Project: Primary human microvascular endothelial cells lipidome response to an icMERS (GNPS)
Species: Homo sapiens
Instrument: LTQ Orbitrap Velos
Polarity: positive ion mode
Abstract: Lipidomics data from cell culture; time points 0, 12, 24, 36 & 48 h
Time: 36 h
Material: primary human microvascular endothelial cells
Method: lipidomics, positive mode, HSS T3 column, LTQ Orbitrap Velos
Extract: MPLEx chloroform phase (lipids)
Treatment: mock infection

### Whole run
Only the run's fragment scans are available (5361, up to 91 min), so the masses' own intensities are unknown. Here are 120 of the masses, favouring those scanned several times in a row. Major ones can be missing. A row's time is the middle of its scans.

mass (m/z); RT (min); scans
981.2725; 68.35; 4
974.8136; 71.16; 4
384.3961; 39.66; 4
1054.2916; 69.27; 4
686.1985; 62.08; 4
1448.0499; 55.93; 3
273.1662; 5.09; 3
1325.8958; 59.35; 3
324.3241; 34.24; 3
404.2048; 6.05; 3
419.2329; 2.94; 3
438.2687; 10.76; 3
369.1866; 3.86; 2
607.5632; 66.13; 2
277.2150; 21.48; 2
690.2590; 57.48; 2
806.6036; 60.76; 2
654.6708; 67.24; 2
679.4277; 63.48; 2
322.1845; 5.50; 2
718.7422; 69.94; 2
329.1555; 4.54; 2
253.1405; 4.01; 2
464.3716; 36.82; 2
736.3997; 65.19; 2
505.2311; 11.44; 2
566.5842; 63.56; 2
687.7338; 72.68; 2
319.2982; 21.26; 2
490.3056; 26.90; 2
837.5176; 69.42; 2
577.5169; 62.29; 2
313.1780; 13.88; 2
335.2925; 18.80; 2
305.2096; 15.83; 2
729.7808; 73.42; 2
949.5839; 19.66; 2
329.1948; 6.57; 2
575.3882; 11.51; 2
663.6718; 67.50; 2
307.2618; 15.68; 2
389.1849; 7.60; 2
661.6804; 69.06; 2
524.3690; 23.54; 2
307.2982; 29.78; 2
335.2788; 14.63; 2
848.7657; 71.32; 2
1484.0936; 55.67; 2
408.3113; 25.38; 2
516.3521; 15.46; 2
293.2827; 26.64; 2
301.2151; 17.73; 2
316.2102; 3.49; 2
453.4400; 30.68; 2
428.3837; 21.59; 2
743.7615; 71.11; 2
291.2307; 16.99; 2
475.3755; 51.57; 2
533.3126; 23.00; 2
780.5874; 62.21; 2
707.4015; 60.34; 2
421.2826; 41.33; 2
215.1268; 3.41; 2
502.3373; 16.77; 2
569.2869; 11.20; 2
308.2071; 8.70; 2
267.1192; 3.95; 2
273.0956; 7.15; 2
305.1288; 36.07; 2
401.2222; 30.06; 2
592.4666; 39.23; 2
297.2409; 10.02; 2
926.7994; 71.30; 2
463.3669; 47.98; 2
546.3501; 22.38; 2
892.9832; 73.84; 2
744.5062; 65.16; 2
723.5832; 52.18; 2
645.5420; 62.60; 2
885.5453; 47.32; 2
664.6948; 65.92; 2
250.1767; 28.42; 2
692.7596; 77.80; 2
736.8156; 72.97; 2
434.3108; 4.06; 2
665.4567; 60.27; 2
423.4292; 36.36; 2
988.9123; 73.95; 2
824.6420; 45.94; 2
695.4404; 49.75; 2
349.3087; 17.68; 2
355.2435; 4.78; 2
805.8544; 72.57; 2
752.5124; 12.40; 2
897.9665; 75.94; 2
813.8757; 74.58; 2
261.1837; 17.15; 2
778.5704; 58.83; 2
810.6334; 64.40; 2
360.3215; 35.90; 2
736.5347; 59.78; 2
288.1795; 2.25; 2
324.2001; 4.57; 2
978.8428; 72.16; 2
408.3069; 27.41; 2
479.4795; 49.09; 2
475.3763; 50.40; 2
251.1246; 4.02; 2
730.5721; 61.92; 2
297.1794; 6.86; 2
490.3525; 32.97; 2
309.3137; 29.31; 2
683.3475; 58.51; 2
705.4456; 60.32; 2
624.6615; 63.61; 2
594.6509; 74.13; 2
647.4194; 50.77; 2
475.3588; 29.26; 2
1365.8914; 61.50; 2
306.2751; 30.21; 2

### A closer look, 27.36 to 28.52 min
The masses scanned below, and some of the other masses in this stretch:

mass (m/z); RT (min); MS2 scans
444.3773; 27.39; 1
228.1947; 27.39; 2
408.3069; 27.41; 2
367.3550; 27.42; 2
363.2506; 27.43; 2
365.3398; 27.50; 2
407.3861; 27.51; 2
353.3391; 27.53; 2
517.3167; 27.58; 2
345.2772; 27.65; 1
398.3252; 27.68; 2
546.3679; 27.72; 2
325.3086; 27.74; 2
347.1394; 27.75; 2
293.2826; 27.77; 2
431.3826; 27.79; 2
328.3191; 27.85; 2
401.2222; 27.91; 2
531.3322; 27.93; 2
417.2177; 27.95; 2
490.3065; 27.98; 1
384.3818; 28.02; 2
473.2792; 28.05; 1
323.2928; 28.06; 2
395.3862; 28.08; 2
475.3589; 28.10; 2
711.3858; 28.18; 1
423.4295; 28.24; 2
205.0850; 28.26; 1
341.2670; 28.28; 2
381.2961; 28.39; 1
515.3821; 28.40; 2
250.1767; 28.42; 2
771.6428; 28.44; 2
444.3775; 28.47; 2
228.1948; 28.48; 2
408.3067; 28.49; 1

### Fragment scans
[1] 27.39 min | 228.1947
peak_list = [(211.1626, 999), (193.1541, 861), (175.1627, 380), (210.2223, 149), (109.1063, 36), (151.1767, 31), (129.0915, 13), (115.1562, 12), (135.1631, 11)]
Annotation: Ion formula C13H26NO2+; adduct and structure open. This scan alone may not settle the call. Some main peaks are unassigned, so the spectrum may be mixed.

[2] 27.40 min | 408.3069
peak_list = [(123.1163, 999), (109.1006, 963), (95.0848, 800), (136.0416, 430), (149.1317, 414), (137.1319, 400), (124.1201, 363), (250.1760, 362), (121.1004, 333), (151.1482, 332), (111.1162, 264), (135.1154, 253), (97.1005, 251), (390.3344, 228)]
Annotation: Ion formula probably C22H43NNaO4+. Another ion of the same compound would help confirm this. Confidence 0.80.
Annotated peaks: m/z 95.0848 C7H11+ | m/z 97.1005 C7H13+ | m/z 109.1006 C8H13+ | m/z 111.1162 C8H15+ | m/z 121.1004 C9H13+ | m/z 123.1163 C9H15+ | m/z 135.1154 C10H15+ | m/z 137.1319 C10H17+ | m/z 149.1317 C11H17+ | m/z 151.1482 C11H19+ | m/z 250.1760 C13H25NNaO2+

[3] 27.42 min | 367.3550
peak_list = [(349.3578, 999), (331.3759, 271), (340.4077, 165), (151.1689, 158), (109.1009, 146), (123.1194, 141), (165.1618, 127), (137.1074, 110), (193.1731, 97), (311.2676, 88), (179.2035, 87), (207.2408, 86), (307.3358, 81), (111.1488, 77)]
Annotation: Ion formula probably C24H47O2+. Some main peaks are unassigned, so the spectrum may be mixed.

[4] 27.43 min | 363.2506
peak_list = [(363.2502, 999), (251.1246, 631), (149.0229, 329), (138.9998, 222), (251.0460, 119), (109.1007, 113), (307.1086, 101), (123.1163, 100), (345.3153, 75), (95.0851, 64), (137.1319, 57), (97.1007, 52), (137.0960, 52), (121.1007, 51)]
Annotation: [M+Na]+ of C20H36O4; best candidate, uncertain: Bis(2-ethylhexyl), CCCCC(CC)COC(=O)C=CC(=O)OCC(CC)CCCC. This scan alone may not settle the call. Confidence 0.61.
Chance of each structure for C20H36O4 [M+Na]+: Bis(2-ethylhexyl), CCCCC(CC)COC(=O)C=CC(=O)OCC(CC)CCCC, p=61% | 2-Butenedioic acid (2Z)-, dioctyl ester, CCCCCCCCOC(=O)C=CC(=O)OCCCCCCCC, p=5% | other, p=34%
Annotated peaks: m/z 95.0851 C7H11+ | m/z 97.1007 C7H13+ | m/z 109.1007 C8H13+ | m/z 121.1007 C9H13+ | m/z 123.1163 C9H15+ | m/z 137.0960 C9H13O+ | m/z 137.1319 C10H17+ | m/z 138.9998 C4H4NaO4+ | m/z 251.1246 C12H20NaO4+ | m/z 363.2502 precursor

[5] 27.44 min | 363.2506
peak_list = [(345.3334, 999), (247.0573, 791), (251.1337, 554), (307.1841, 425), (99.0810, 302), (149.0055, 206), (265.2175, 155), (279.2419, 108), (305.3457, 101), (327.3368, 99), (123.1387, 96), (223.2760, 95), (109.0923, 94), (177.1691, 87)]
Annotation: Ion formula probably C20H36NaO4+. This scan alone may not settle the call.

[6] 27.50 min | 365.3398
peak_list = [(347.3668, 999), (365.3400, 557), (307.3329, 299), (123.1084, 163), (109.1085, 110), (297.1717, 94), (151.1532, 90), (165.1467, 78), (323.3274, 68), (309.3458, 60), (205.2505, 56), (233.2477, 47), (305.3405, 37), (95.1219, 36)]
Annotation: Ion formula C24H45O2+; adduct and structure open. This scan alone may not settle the call. Some main peaks are unassigned, so the spectrum may be mixed.

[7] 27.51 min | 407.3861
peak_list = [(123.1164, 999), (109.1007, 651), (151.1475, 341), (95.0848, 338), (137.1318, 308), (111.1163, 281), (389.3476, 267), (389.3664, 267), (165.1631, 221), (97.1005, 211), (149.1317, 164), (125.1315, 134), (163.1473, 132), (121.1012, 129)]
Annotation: Probably FA 27:2, C27H50O2, as [M+H]+. Confidence 0.74.
Annotated peaks: m/z 95.0848 C7H11+ | m/z 97.1005 C7H13+ | m/z 109.1007 C8H13+ | m/z 111.1163 C8H15+ | m/z 121.1012 C9H13+ | m/z 123.1164 C9H15+ | m/z 125.1315 C9H17+ | m/z 137.1318 C10H17+ | m/z 149.1317 C11H17+ | m/z 151.1475 C11H19+ | m/z 163.1473 C12H19+ | m/z 165.1631 C12H21+

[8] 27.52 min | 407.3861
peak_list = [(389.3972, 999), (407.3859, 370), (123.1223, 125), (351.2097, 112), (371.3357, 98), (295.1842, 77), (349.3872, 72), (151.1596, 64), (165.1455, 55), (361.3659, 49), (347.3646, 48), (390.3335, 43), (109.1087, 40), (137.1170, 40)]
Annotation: Ion formula probably C27H51O2+. This scan alone may not settle the call. Some main peaks are unassigned, so the spectrum may be mixed.

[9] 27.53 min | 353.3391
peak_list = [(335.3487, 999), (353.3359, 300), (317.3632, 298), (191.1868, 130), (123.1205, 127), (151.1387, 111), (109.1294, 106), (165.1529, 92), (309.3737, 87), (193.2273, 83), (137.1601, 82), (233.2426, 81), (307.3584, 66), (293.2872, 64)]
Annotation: Ion formula C23H45O2+; adduct and structure open. This scan alone may not settle the call. Some main peaks are unassigned, so the spectrum may be mixed.

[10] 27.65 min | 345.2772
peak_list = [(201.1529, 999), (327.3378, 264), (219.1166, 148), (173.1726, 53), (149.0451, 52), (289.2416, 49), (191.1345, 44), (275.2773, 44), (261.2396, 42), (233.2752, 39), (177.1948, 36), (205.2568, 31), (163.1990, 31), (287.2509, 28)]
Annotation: Ion formula C23H37O2+; adduct and structure open. This scan alone may not settle the call.

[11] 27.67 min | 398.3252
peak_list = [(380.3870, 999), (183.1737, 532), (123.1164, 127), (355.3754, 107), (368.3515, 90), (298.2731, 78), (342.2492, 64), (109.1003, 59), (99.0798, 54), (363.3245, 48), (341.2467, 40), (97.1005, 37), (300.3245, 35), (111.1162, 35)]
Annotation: Ion formula probably C23H44NO4+. This scan alone may not settle the call.

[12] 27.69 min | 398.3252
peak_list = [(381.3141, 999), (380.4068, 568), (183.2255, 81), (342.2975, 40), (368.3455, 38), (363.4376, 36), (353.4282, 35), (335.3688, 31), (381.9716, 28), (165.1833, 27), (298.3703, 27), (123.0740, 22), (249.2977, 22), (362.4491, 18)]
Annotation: Ion formula probably C23H44NO4+. This scan alone may not settle the call. Some main peaks are unassigned, so the spectrum may be mixed.

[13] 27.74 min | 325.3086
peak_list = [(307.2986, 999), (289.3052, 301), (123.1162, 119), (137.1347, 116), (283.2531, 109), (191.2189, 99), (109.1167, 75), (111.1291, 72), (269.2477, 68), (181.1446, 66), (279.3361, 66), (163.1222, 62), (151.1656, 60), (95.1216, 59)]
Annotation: Ion formula probably C21H41O2+. Confidence 0.85.
Annotated peaks: m/z 123.1162 C9H15+ | m/z 269.2477 C17H33O2+ loss of C4H8 | m/z 307.2986 C21H39O+ loss of H2O

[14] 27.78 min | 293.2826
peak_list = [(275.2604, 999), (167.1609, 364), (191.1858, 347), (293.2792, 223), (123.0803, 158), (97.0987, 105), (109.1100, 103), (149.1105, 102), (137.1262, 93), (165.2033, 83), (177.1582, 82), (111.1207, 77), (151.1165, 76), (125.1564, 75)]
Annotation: Ion formula C20H37O+; adduct and structure open. This scan alone may not settle the call. Some main peaks are unassigned, so the spectrum may be mixed.

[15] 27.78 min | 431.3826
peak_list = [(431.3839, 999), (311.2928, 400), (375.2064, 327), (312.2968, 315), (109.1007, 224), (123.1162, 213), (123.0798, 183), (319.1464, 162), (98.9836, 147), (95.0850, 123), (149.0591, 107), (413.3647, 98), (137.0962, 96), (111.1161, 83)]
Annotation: By mass alone: 137.0962 C9H13O+, 123.1162 C9H15+, 111.1161 C8H15+, 109.1007 C8H13+, 95.0850 C7H11+. No formula scored well. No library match.

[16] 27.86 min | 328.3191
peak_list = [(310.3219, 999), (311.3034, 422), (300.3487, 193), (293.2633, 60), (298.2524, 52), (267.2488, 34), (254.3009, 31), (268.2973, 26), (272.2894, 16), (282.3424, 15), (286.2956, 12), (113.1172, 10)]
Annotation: Ion formula probably C20H42NO2+. Some main peaks are unassigned, so the spectrum may be mixed.

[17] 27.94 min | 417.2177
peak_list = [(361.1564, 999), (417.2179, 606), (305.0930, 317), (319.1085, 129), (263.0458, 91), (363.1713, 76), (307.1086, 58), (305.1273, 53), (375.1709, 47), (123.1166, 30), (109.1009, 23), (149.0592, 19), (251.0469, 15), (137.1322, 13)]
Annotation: Mass differences fit C4H8 to 361.1564. Candidate ion formulas, none certain: C24H34O4P+ 0.76. The first would be C24H33O4P as [M+H]+. Under C24H34O4P+: assigned product ions: 375.1709 C21H28O4P+, 363.1713 C20H28O4P+, 361.1564 C20H26O4P+, 319.1085 C17H20O4P+, 307.1086 C16H20O4P+, 305.0930 C16H18O4P+, 263.0458 C13H12O4P+. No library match.

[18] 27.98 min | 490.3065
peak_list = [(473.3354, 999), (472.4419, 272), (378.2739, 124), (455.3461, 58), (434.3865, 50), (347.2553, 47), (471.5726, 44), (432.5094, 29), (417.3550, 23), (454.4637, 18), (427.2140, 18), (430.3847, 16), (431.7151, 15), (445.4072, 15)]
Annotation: Ion formula probably C28H45NO4P+. Another ion of the same compound would help confirm this. Some main peaks are unassigned, so the spectrum may be mixed.

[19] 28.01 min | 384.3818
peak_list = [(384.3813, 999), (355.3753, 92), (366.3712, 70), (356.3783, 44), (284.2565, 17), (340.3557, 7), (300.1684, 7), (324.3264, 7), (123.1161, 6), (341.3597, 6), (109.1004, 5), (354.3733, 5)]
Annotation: Ion formula probably C24H50NO2+.

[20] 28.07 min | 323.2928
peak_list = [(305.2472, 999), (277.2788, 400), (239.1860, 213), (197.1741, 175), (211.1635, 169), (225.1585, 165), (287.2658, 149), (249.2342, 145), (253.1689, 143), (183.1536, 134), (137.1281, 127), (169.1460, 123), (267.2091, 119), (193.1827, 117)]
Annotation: Ion formula probably C21H39O2+. This scan alone may not settle the call. Some main peaks are unassigned, so the spectrum may be mixed.

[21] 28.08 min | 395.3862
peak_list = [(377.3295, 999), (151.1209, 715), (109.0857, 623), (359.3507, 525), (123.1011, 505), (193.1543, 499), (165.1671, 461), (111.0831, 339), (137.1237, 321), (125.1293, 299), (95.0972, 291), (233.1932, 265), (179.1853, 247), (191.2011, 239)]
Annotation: Ion formula C26H51O2+; adduct and structure open. This scan alone may not settle the call. Some main peaks are unassigned, so the spectrum may be mixed.

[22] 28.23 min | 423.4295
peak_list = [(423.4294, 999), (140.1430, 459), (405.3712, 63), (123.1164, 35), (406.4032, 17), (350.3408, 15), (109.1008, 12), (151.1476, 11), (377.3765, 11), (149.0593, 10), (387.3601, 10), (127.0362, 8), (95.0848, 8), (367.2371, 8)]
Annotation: [M+H]+ of C27H54N2O; a weak lead is N-(2,2,6,6-tetramethylpiperidin-4-yl)octadecanamide, CCCCCCCCCCCCCCCCCC(=O)NC1CC(C)(C)NC(C)(C)C1 or something close to it. Confidence 0.63.
Annotated peaks: m/z 123.1164 C9H15+ | m/z 140.1430 C9H18N+ | m/z 423.4294 precursor

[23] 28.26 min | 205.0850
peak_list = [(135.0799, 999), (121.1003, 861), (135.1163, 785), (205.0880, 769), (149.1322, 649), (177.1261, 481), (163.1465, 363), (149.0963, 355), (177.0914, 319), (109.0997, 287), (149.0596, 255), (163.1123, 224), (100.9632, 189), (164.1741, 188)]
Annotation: Ion formula probably C12H13O3+.

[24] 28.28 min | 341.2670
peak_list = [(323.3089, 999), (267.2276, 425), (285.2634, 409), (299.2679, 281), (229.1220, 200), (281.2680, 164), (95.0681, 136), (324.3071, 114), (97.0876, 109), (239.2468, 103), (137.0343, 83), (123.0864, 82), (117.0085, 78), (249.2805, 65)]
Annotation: Ion formula probably C20H37O4+. This scan alone may not settle the call.

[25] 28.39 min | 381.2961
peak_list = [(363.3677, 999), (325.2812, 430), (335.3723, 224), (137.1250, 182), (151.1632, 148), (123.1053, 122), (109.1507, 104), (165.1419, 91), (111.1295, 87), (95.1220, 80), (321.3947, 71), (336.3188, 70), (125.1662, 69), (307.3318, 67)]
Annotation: Ion formula probably C21H42NaO4+. Another ion of the same compound would help confirm this.

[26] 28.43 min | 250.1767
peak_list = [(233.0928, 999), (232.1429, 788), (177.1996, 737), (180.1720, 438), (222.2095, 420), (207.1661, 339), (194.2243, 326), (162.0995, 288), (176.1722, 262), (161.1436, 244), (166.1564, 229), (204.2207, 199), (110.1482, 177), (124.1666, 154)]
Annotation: Ion formula C13H25NNaO2+; adduct and structure open. Another ion of the same compound would help confirm this.

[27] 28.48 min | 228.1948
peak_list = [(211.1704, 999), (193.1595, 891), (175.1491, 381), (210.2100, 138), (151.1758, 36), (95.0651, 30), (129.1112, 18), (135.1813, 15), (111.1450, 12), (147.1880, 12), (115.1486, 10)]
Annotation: Ion formula C13H26NO2+; adduct and structure open.

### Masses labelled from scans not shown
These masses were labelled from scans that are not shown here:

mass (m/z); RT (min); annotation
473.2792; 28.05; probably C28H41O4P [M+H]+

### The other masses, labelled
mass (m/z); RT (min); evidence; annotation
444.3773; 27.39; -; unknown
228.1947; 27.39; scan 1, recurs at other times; probably C13H26NO2+ (the spectrum may be mixed) (perhaps background, or a peak's tail)
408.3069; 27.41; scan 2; tentatively C22H43NNaO4+
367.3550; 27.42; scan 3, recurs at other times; tentatively C24H47O2+ (the spectrum may be mixed) (perhaps background, or a peak's tail)
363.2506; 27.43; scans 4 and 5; tentatively Bis(2-ethylhexyl), C20H36O4 [M+Na]+, usually a lab contaminant
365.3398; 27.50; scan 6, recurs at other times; probably C24H45O2+ (the spectrum may be mixed) (perhaps background, or a peak's tail)
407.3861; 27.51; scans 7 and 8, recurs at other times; likely FA 27:2, C27H50O2 [M+H]+ (perhaps background, or a peak's tail)
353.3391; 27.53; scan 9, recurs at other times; probably C23H45O2+ (the spectrum may be mixed) (perhaps background, or a peak's tail)
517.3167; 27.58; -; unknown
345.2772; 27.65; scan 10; probably C23H37O2+
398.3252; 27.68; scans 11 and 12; tentatively C23H44NO4+
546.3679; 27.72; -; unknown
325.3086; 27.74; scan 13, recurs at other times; tentatively C21H41O2+ (perhaps background, or a peak's tail)
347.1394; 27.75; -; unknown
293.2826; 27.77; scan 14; probably C20H37O+ (the spectrum may be mixed)
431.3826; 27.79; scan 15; unknown
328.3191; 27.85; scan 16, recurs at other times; tentatively C20H42NO2+ (the spectrum may be mixed) (perhaps background, or a peak's tail)
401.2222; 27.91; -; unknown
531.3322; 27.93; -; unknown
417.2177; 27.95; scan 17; unknown
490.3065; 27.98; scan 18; tentatively C28H45NO4P+ (the spectrum may be mixed)
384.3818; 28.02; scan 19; tentatively C24H50NO2+
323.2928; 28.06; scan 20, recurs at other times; tentatively C21H39O2+ (the spectrum may be mixed) (perhaps background, or a peak's tail)
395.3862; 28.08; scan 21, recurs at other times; probably C26H51O2+ (the spectrum may be mixed) (perhaps background, or a peak's tail)
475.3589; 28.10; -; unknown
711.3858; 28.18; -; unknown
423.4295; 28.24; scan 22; tentatively N-(2,2,6,6-tetramethylpiperidin-4-yl)octadecanamide or an isomer, C27H54N2O [M+H]+, usually a lab contaminant
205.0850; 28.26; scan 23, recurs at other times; tentatively C12H13O3+ (perhaps background, or a peak's tail)
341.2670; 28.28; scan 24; tentatively C20H37O4+
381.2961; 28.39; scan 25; tentatively C21H42NaO4+
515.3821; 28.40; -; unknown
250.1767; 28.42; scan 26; probably C13H25NNaO2+
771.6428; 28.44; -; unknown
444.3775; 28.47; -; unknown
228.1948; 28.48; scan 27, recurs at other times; probably C13H26NO2+ (perhaps background, or a peak's tail)
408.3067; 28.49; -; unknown